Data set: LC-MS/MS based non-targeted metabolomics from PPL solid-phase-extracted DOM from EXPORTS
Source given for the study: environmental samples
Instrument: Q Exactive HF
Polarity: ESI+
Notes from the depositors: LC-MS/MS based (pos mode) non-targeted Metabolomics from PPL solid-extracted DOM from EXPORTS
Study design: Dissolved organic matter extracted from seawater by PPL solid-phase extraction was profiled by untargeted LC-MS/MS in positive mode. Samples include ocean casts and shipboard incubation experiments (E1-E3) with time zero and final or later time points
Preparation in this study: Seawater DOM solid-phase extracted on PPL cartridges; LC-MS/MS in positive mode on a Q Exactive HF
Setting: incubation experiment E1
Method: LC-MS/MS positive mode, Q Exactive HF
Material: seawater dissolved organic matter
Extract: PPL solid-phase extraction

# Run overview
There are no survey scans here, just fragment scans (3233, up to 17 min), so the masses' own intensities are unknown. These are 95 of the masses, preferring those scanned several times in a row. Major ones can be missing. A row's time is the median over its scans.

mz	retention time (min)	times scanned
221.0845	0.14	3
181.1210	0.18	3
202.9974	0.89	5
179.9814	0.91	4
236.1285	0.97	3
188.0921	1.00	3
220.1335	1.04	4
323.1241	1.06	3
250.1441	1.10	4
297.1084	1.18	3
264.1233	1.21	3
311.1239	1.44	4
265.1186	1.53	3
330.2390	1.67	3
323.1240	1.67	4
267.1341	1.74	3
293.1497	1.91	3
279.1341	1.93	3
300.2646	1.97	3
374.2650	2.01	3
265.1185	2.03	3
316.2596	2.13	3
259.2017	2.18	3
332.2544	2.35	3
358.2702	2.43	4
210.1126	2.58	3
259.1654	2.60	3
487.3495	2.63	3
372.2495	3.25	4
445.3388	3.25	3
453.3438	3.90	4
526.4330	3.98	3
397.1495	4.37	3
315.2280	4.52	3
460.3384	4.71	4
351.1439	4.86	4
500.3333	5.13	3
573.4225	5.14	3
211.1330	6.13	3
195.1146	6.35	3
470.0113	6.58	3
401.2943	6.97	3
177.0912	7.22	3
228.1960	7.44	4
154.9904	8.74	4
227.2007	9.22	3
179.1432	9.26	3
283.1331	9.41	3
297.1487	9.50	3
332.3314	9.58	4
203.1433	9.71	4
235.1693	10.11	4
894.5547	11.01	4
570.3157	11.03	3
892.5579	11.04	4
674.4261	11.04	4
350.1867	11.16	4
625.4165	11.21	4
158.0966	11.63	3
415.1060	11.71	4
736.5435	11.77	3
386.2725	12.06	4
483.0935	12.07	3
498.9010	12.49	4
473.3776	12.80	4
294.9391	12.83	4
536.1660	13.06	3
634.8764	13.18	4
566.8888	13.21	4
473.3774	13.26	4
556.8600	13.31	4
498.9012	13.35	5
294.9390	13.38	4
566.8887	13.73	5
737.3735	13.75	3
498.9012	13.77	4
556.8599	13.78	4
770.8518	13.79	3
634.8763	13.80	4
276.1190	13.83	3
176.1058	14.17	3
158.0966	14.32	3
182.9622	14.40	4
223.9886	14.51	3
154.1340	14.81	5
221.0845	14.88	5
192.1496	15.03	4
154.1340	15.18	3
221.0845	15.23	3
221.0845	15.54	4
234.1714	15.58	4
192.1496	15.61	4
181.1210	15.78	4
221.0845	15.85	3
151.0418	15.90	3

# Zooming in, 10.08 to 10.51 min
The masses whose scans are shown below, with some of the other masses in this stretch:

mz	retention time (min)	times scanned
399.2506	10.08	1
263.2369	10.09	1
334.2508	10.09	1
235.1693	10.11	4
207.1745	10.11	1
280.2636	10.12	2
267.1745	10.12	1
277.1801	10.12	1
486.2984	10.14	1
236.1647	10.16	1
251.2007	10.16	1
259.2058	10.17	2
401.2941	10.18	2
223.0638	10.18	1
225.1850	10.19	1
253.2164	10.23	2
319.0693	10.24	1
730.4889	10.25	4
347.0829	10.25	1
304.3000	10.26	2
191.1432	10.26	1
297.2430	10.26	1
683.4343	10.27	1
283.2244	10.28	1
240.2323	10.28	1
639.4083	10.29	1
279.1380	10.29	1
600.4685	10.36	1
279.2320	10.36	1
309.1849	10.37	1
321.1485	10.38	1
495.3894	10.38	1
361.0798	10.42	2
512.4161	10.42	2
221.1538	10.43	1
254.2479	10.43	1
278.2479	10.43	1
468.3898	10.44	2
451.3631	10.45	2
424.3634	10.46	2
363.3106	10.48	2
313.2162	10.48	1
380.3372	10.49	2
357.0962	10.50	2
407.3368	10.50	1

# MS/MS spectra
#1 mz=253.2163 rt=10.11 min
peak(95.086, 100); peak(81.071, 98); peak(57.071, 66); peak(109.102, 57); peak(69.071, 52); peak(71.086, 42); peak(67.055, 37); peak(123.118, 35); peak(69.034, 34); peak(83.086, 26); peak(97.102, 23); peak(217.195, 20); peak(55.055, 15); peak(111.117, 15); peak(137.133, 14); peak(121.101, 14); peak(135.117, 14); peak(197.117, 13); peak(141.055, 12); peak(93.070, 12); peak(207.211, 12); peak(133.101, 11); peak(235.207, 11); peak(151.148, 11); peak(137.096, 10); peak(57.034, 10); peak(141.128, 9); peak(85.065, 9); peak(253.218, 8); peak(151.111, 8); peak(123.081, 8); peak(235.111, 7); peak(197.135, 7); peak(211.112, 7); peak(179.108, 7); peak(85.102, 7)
The ion is C16H29O2+. Estimated probability 1.00.
Fragment ions:
  253.218 = precursor
  235.207 = C16H27O+ (H2O lost)
  217.195 = C16H25+ (2 H2O lost)
  207.211 = C15H27+ (CH2O2 lost)
  151.148 = C11H19+
  151.111 = C10H15O+
  141.128 = C9H17O+
  137.133 = C10H17+
  137.096 = C9H13O+
  135.117 = C10H15+
  133.101 = C10H13+
  123.118 = C9H15+
  123.081 = C8H11O+
  121.101 = C9H13+
  111.117 = C8H15+
  109.102 = C8H13+
  97.102 = C7H13+
  95.086 = C7H11+
  93.070 = C7H9+
  85.102 = C6H13+
  85.065 = C5H9O+
  83.086 = C6H11+
  81.071 = C6H9+
  71.086 = C5H11+
  69.071 = C5H9+
  69.034 = C4H5O+
  67.055 = C5H7+
  57.071 = C4H9+
  57.034 = C3H5O+
  55.055 = C4H7+

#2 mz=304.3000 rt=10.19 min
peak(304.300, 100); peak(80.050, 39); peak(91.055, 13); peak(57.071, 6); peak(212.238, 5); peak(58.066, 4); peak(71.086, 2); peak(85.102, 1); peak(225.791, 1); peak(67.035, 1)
Likely Benzododecinium, CCCCCCCCCCCC[N+](C)(C)Cc1ccccc1 or a close isomer (C21H38N, [M]+). Estimated probability 0.70.
Fragment ions:
  304.300 = precursor
  212.238 = C14H30N+ (C7H8 lost)
  91.055 = C7H7+
  80.050 = C5H6N+
  71.086 = C5H11+
  58.066 = C3H8N+
  57.071 = C4H9+

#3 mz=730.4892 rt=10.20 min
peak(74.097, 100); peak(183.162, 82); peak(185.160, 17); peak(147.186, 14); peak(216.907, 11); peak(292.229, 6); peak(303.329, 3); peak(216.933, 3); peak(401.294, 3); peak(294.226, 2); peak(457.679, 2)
Ranked ion formulas (unconfirmed): C42H68NO9+ 0.55. If right, neutral C42H67NO9, [M+H]+. If C42H68NO9+: fragment formulas: 292.229 C18H30NO2+, 74.097 C4H12N+.

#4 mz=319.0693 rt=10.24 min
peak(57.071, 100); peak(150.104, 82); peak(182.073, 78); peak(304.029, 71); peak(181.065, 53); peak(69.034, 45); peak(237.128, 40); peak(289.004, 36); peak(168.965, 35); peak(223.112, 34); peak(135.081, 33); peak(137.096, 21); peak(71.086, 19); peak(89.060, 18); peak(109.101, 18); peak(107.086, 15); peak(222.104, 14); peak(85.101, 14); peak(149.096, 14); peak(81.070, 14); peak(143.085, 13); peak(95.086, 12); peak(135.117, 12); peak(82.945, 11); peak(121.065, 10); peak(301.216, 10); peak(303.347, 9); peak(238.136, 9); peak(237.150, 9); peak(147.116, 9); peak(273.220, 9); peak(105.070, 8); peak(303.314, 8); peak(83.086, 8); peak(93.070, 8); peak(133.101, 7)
Small ions: 135.081 C9H11O+, 107.086 C8H11+, 95.086 C7H11+, 89.060 C4H9O2+, 85.101 C6H13+, 83.086 C6H11+, 81.070 C6H9+, 71.086 C5H11+, 69.034 C4H5O+, 57.071 C4H9+. Commonly read as 89.060 (polyethylene glycol unit), though other structures fit. Ranked ion formulas (unconfirmed): C17H20BrO+ 0.28.

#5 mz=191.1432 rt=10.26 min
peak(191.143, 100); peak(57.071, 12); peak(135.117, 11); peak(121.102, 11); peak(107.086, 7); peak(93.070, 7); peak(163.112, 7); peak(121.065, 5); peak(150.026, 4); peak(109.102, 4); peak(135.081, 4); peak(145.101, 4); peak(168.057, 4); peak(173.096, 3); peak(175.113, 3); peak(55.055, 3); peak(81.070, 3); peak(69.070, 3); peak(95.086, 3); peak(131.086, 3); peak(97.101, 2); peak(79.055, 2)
The ion is C13H19O+. Estimated probability 0.99.
Fragment ions:
  191.143 = precursor
  163.112 = C11H15O+ (C2H4 lost)
  145.101 = C11H13+ (C2H6O lost)
  135.117 = C10H15+ (C3H4O lost)
  135.081 = C9H11O+ (C4H8 lost)
  131.086 = C10H11+ (C3H8O lost)
  121.102 = C9H13+ (C4H6O lost)
  121.065 = C8H9O+ (C5H10 lost)
  109.102 = C8H13+ (C5H6O lost)
  107.086 = C8H11+ (C5H8O lost)
  97.101 = C7H13+ (C6H6O lost)
  95.086 = C7H11+ (C6H8O lost)
  93.070 = C7H9+ (C6H10O lost)
  81.070 = C6H9+
  79.055 = C6H7+
  69.070 = C5H9+
  57.071 = C4H9+
  55.055 = C4H7+

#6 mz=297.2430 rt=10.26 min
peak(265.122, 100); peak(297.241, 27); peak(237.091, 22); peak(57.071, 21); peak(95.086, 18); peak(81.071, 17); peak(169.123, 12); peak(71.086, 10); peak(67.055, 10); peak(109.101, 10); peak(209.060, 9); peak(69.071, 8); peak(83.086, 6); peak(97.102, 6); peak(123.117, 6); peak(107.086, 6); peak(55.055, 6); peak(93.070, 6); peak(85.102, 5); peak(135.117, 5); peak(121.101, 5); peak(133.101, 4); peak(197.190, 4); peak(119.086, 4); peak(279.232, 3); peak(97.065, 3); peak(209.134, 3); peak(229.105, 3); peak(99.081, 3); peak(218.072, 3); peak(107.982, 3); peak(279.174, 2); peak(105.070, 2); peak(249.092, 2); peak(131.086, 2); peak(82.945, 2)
The ion is C18H33O3+.

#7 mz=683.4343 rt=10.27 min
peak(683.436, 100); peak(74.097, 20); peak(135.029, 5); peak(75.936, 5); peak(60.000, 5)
Tentative composition C35H64NaO11+. Another ion of the same compound would help confirm this.

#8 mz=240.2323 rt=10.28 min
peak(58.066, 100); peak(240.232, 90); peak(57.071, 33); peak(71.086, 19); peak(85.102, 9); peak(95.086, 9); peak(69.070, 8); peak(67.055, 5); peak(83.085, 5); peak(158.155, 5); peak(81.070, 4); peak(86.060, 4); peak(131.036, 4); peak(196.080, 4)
The ion is C15H30NO+. Estimated probability 1.00.
Fragment ions:
  240.232 = precursor
  158.155 = C9H20NO+ (C6H10 lost)
  95.086 = C7H11+
  85.102 = C6H13+
  83.085 = C6H11+
  81.070 = C6H9+
  71.086 = C5H11+
  69.070 = C5H9+
  67.055 = C5H7+
  58.066 = C3H8N+
  57.071 = C4H9+

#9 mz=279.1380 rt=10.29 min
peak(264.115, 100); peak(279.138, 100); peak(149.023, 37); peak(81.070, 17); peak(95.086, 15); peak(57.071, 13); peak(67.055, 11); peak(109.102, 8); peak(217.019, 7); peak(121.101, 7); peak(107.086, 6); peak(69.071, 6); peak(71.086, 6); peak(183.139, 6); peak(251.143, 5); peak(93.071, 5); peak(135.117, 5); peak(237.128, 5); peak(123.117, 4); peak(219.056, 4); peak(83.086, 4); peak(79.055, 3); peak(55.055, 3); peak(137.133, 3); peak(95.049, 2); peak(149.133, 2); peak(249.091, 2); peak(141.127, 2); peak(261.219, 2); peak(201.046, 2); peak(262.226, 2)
The ion is C19H19O2+. Estimated probability 1.00.
Fragment ions:
  279.138 = precursor
  264.115 = C18H16O2+•
  251.143 = C18H19O+ (CO lost)
  237.128 = C17H17O+ (C2H2O lost)
  121.101 = C9H13+
  109.102 = C8H13+
  107.086 = C8H11+
  95.086 = C7H11+
  93.071 = C7H9+
  83.086 = C6H11+
  81.070 = C6H9+
  71.086 = C5H11+
  69.071 = C5H9+
  67.055 = C5H7+
  57.071 = C4H9+

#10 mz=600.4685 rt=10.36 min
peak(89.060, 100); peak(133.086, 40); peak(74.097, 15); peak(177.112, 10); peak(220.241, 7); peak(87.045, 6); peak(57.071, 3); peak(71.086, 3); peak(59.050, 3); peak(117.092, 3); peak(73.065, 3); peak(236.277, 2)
The ion is C30H66NO10+. Estimated probability 0.99.
Fragment ions:
  177.112 = C8H17O4+
  133.086 = C6H13O3+
  89.060 = C4H9O2+
  87.045 = C4H7O2+

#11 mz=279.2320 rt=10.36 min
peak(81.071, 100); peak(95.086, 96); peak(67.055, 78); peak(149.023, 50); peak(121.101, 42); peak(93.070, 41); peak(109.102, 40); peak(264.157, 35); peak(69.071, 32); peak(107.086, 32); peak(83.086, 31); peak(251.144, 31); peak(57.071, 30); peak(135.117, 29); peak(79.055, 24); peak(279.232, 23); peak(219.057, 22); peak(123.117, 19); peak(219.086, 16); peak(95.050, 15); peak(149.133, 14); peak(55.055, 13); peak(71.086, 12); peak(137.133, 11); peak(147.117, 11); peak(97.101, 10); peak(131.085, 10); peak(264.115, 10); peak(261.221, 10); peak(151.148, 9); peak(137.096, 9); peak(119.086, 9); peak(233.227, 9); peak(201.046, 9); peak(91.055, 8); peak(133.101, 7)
The ion is C18H31O2+. Estimated probability 1.00.
Fragment ions:
  279.232 = precursor
  233.227 = C17H29+ (CH2O2 lost)
  151.148 = C11H19+
  149.133 = C11H17+
  147.117 = C11H15+
  137.133 = C10H17+
  137.096 = C9H13O+
  135.117 = C10H15+
  133.101 = C10H13+
  131.085 = C10H11+
  123.117 = C9H15+
  121.101 = C9H13+
  119.086 = C9H11+
  109.102 = C8H13+
  107.086 = C8H11+
  97.101 = C7H13+
  95.086 = C7H11+
  95.050 = C6H7O+
  93.070 = C7H9+
  91.055 = C7H7+
  83.086 = C6H11+
  81.071 = C6H9+
  79.055 = C6H7+
  71.086 = C5H11+
  69.071 = C5H9+
  67.055 = C5H7+
  57.071 = C4H9+
  55.055 = C4H7+

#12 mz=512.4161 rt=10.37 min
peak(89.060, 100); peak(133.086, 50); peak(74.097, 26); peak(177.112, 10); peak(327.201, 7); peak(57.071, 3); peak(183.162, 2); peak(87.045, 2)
Tentative composition C26H58NO8+. Estimated probability 0.89.
Fragment ions:
  177.112 = C8H17O4+
  133.086 = C6H13O3+
  89.060 = C4H9O2+

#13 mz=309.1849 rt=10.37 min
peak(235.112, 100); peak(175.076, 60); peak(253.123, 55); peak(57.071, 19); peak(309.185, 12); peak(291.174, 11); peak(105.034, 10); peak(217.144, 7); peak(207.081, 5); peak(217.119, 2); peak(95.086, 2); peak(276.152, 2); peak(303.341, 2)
C21H25O2+; most likely C21H24O2 as [M+H]+. No structure assigned. Estimated probability 0.83.
Fragment ions:
  309.185 = precursor
  291.174 = C21H23O+ (H2O lost)
  253.123 = C17H17O2+ (C4H8 lost)
  235.112 = C17H15O+ (C4H10O lost)
  207.081 = C15H11O+
  175.076 = C11H11O2+
  105.034 = C7H5O+
  57.071 = C4H9+

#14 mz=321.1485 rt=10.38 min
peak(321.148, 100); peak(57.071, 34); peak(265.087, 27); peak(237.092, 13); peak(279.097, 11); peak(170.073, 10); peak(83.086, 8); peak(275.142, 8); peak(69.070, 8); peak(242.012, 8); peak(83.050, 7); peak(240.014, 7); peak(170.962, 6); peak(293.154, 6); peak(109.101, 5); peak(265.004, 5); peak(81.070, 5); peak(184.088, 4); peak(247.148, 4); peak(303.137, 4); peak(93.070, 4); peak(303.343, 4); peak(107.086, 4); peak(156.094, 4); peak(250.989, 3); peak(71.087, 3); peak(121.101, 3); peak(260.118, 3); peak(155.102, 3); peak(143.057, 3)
The ion is C21H21O3+. Estimated probability 0.96.
Fragment ions:
  321.148 = precursor
  293.154 = C20H21O2+ (CO lost)
  265.087 = C17H13O3+ (C4H8 lost)
  247.148 = C19H19+ (C2H2O3 lost)
  237.092 = C16H13O2+ (C5H8O lost)
  170.073 = C12H10O+•
  156.094 = C12H12+•
  121.101 = C9H13+
  109.101 = C8H13+
  107.086 = C8H11+
  93.070 = C7H9+
  83.086 = C6H11+
  83.050 = C5H7O+
  81.070 = C6H9+
  71.087 = C5H11+
  69.070 = C5H9+
  57.071 = C4H9+

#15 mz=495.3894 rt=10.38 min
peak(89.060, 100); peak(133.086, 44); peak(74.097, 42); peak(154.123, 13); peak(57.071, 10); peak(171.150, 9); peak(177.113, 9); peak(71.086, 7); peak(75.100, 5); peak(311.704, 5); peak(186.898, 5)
C26H55O8+; most likely C26H54O8 as [M+H]+. No structure assigned. Estimated probability 0.91.
Fragment ions:
  177.113 = C8H17O4+
  133.086 = C6H13O3+
  89.060 = C4H9O2+
  71.086 = C5H11+
  57.071 = C4H9+
Possible structures for C26H54O8 [M+H]+ (probability):
  Dodecylheptaglycol, CCCCCCCCCCCCOCCOCCOCCOCCOCCOCCOCCO 0.48
  something else 0.52

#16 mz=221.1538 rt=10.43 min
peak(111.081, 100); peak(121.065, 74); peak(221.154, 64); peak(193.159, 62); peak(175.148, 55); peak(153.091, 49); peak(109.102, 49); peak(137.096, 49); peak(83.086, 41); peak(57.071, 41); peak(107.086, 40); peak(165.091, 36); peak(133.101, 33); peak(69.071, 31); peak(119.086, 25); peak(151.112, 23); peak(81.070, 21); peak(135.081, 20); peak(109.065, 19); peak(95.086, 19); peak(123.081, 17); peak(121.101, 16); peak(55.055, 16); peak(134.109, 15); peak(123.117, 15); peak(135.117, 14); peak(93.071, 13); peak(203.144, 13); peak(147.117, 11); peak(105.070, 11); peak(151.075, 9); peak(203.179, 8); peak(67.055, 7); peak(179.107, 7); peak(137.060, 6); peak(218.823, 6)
The ion is C14H21O2+. Estimated probability 1.00.
Fragment ions:
  221.154 = precursor
  203.144 = C14H19O+ (H2O lost)
  193.159 = C13H21O+ (CO lost)
  179.107 = C11H15O2+ (C3H6 lost)
  175.148 = C13H19+ (CH2O2 lost)
  165.091 = C10H13O2+ (C4H8 lost)
  153.091 = C9H13O2+ (C5H8 lost)
  151.112 = C10H15O+ (C4H6O lost)
  151.075 = C9H11O2+ (C5H10 lost)
  147.117 = C11H15+ (C3H6O2 lost)
  137.096 = C9H13O+ (C5H8O lost)
  137.060 = C8H9O2+ (C6H12 lost)
  135.117 = C10H15+ (C4H6O2 lost)
  135.081 = C9H11O+ (C5H10O lost)
  134.109 = C10H14+•
  133.101 = C10H13+ (C4H8O2 lost)
  123.117 = C9H15+ (C5H6O2 lost)
  123.081 = C8H11O+ (C6H10O lost)
  121.101 = C9H13+
  121.065 = C8H9O+
  119.086 = C9H11+
  111.081 = C7H11O+
  109.102 = C8H13+
  109.065 = C7H9O+
  107.086 = C8H11+
  105.070 = C8H9+
  95.086 = C7H11+
  93.071 = C7H9+
  83.086 = C6H11+
  81.070 = C6H9+
  69.071 = C5H9+
  67.055 = C5H7+
  57.071 = C4H9+
  55.055 = C4H7+

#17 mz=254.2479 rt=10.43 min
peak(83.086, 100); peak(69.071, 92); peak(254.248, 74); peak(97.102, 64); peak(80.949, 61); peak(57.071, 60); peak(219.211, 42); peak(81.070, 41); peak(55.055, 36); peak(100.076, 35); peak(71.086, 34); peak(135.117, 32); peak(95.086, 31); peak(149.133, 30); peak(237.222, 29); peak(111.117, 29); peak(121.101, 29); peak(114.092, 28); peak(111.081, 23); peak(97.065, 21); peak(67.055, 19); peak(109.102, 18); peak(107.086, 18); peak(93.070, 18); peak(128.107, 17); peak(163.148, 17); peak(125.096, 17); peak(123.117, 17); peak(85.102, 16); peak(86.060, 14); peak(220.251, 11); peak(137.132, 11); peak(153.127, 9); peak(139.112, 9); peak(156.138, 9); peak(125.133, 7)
The ion is C16H32NO+. Estimated probability 1.00.
Fragment ions:
  254.248 = precursor
  237.222 = C16H29O+ (NH3 lost)
  219.211 = C16H27+ (H2O + NH3 lost)
  156.138 = C9H18NO+ (C7H14 lost)
  153.127 = C10H17O+
  139.112 = C9H15O+
  137.132 = C10H17+
  135.117 = C10H15+
  128.107 = C7H14NO+
  125.133 = C9H17+
  125.096 = C8H13O+
  123.117 = C9H15+
  121.101 = C9H13+
  114.092 = C6H12NO+
  111.117 = C8H15+
  111.081 = C7H11O+
  109.102 = C8H13+
  107.086 = C8H11+
  100.076 = C5H10NO+
  97.102 = C7H13+
  97.065 = C6H9O+
  95.086 = C7H11+
  93.070 = C7H9+
  86.060 = C4H8NO+
  85.102 = C6H13+
  83.086 = C6H11+
  81.070 = C6H9+
  71.086 = C5H11+
  69.071 = C5H9+
  67.055 = C5H7+
  57.071 = C4H9+
  55.055 = C4H7+

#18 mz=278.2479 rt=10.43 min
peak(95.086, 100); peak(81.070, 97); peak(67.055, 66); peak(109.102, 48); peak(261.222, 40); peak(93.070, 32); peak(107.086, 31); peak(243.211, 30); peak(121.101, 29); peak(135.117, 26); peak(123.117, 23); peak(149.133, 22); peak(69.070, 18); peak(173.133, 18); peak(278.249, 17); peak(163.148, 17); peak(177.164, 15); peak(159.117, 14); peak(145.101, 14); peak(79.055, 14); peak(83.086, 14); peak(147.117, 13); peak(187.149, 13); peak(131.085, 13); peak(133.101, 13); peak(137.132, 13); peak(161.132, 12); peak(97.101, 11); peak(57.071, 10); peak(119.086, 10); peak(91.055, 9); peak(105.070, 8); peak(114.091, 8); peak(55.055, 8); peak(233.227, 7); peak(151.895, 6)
The ion is C18H32NO+. Estimated probability 0.98.
Fragment ions:
  278.249 = precursor
  261.222 = C18H29O+ (NH3 lost)
  233.227 = C17H29+ (CH3NO lost)
  177.164 = C13H21+
  163.148 = C12H19+
  161.132 = C12H17+
  149.133 = C11H17+
  147.117 = C11H15+
  145.101 = C11H13+
  137.132 = C10H17+
  135.117 = C10H15+
  133.101 = C10H13+
  131.085 = C10H11+
  123.117 = C9H15+
  121.101 = C9H13+
  119.086 = C9H11+
  114.091 = C6H12NO+
  109.102 = C8H13+
  107.086 = C8H11+
  105.070 = C8H9+
  97.101 = C7H13+
  95.086 = C7H11+
  93.070 = C7H9+
  91.055 = C7H7+
  83.086 = C6H11+
  81.070 = C6H9+
  79.055 = C6H7+
  69.070 = C5H9+
  67.055 = C5H7+
  57.071 = C4H9+
  55.055 = C4H7+

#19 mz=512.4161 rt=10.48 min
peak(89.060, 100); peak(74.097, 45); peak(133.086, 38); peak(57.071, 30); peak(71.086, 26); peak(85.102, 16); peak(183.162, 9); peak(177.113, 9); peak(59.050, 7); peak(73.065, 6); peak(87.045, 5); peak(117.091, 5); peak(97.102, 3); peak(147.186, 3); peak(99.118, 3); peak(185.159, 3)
Elutes with scan 15, and together they fit one molecule, C26H54O8, as [M+H]+ there and [M+NH4]+ here. That would make the ion C26H58NO8+.
Fragment ions:
  177.113 = C8H17O4+
  133.086 = C6H13O3+
  117.091 = C6H13O2+
  89.060 = C4H9O2+
  87.045 = C4H7O2+
  85.102 = C6H13+
  73.065 = C4H9O+
  71.086 = C5H11+
  59.050 = C3H7O+
  57.071 = C4H9+

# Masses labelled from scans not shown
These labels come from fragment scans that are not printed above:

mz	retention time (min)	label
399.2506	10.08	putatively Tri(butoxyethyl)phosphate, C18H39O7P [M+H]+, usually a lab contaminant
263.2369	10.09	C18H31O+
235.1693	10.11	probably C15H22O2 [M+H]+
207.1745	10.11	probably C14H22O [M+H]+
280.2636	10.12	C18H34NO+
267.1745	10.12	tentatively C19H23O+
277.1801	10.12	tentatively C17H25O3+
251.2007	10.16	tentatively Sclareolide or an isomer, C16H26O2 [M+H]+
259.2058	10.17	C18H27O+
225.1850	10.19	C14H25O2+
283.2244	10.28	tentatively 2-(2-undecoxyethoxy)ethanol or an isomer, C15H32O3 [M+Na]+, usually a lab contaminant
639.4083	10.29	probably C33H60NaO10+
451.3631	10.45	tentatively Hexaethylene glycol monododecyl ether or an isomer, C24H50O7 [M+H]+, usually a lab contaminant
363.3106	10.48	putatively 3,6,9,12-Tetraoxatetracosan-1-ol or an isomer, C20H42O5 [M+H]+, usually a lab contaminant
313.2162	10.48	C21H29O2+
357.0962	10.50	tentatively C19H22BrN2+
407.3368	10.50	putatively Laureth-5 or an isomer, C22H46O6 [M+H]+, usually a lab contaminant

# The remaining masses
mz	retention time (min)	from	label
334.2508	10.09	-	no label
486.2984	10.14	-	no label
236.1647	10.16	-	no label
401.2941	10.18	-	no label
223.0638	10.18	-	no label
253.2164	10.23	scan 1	C16H29O2+
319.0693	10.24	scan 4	no label
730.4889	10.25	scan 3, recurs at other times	no label (perhaps background, or a peak's tail)
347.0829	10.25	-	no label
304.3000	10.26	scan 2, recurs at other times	likely Benzododecinium or an isomer, C21H38N [M]+, usually a lab contaminant (perhaps background, or a peak's tail)
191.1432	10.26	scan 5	C13H19O+
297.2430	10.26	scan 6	probably C18H33O3+
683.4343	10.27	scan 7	tentatively C35H64NaO11+
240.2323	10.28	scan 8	C15H30NO+
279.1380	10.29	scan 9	C19H19O2+
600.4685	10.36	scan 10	C30H66NO10+
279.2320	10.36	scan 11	C18H31O2+
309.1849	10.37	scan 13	probably C21H24O2 [M+H]+
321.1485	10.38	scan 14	C21H21O3+
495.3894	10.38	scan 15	probably C26H54O8 [M+H]+, in a PEG-type series, so probably a contaminant
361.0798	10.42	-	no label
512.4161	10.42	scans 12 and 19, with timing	probably [M+NH4]+ of the molecule that gives 495.3894 (C26H54O8), in a PEG-type series, so probably a contaminant
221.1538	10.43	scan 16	C14H21O2+
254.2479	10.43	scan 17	C16H32NO+
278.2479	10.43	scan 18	C18H32NO+
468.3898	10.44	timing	probably [M+NH4]+ of the molecule that gives 451.3631 (tentatively Hexaethylene glycol monododecyl ether or an isomer), usually a lab contaminant
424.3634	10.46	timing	probably [M+NH4]+ of the molecule that gives 407.3368 (putatively Laureth-5 or an isomer), usually a lab contaminant
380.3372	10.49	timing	probably [M+NH4]+ of the molecule that gives 363.3106 (putatively 3,6,9,12-Tetraoxatetracosan-1-ol or an isomer), usually a lab contaminant

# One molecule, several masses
- At 10.38 min, 2 masses probably come from one molecule, C26H54O8, in a PEG-type series, so probably a contaminant: 495.3894 [M+H]+ and 512.4161 [M+NH4]+.
- At 10.45 min, 2 masses probably come from one molecule, tentatively Hexaethylene glycol monododecyl ether or an isomer (C24H50O7), usually a lab contaminant: 451.3631 [M+H]+ and 468.3898 [M+NH4]+.
- At 10.48 min, 2 masses probably come from one molecule, putatively 3,6,9,12-Tetraoxatetracosan-1-ol or an isomer (C20H42O5), usually a lab contaminant: 363.3106 [M+H]+ and 380.3372 [M+NH4]+.
- At 10.50 min, 2 masses probably come from one molecule, putatively Laureth-5 or an isomer (C22H46O6), usually a lab contaminant: 407.3368 [M+H]+ and 424.3634 [M+NH4]+.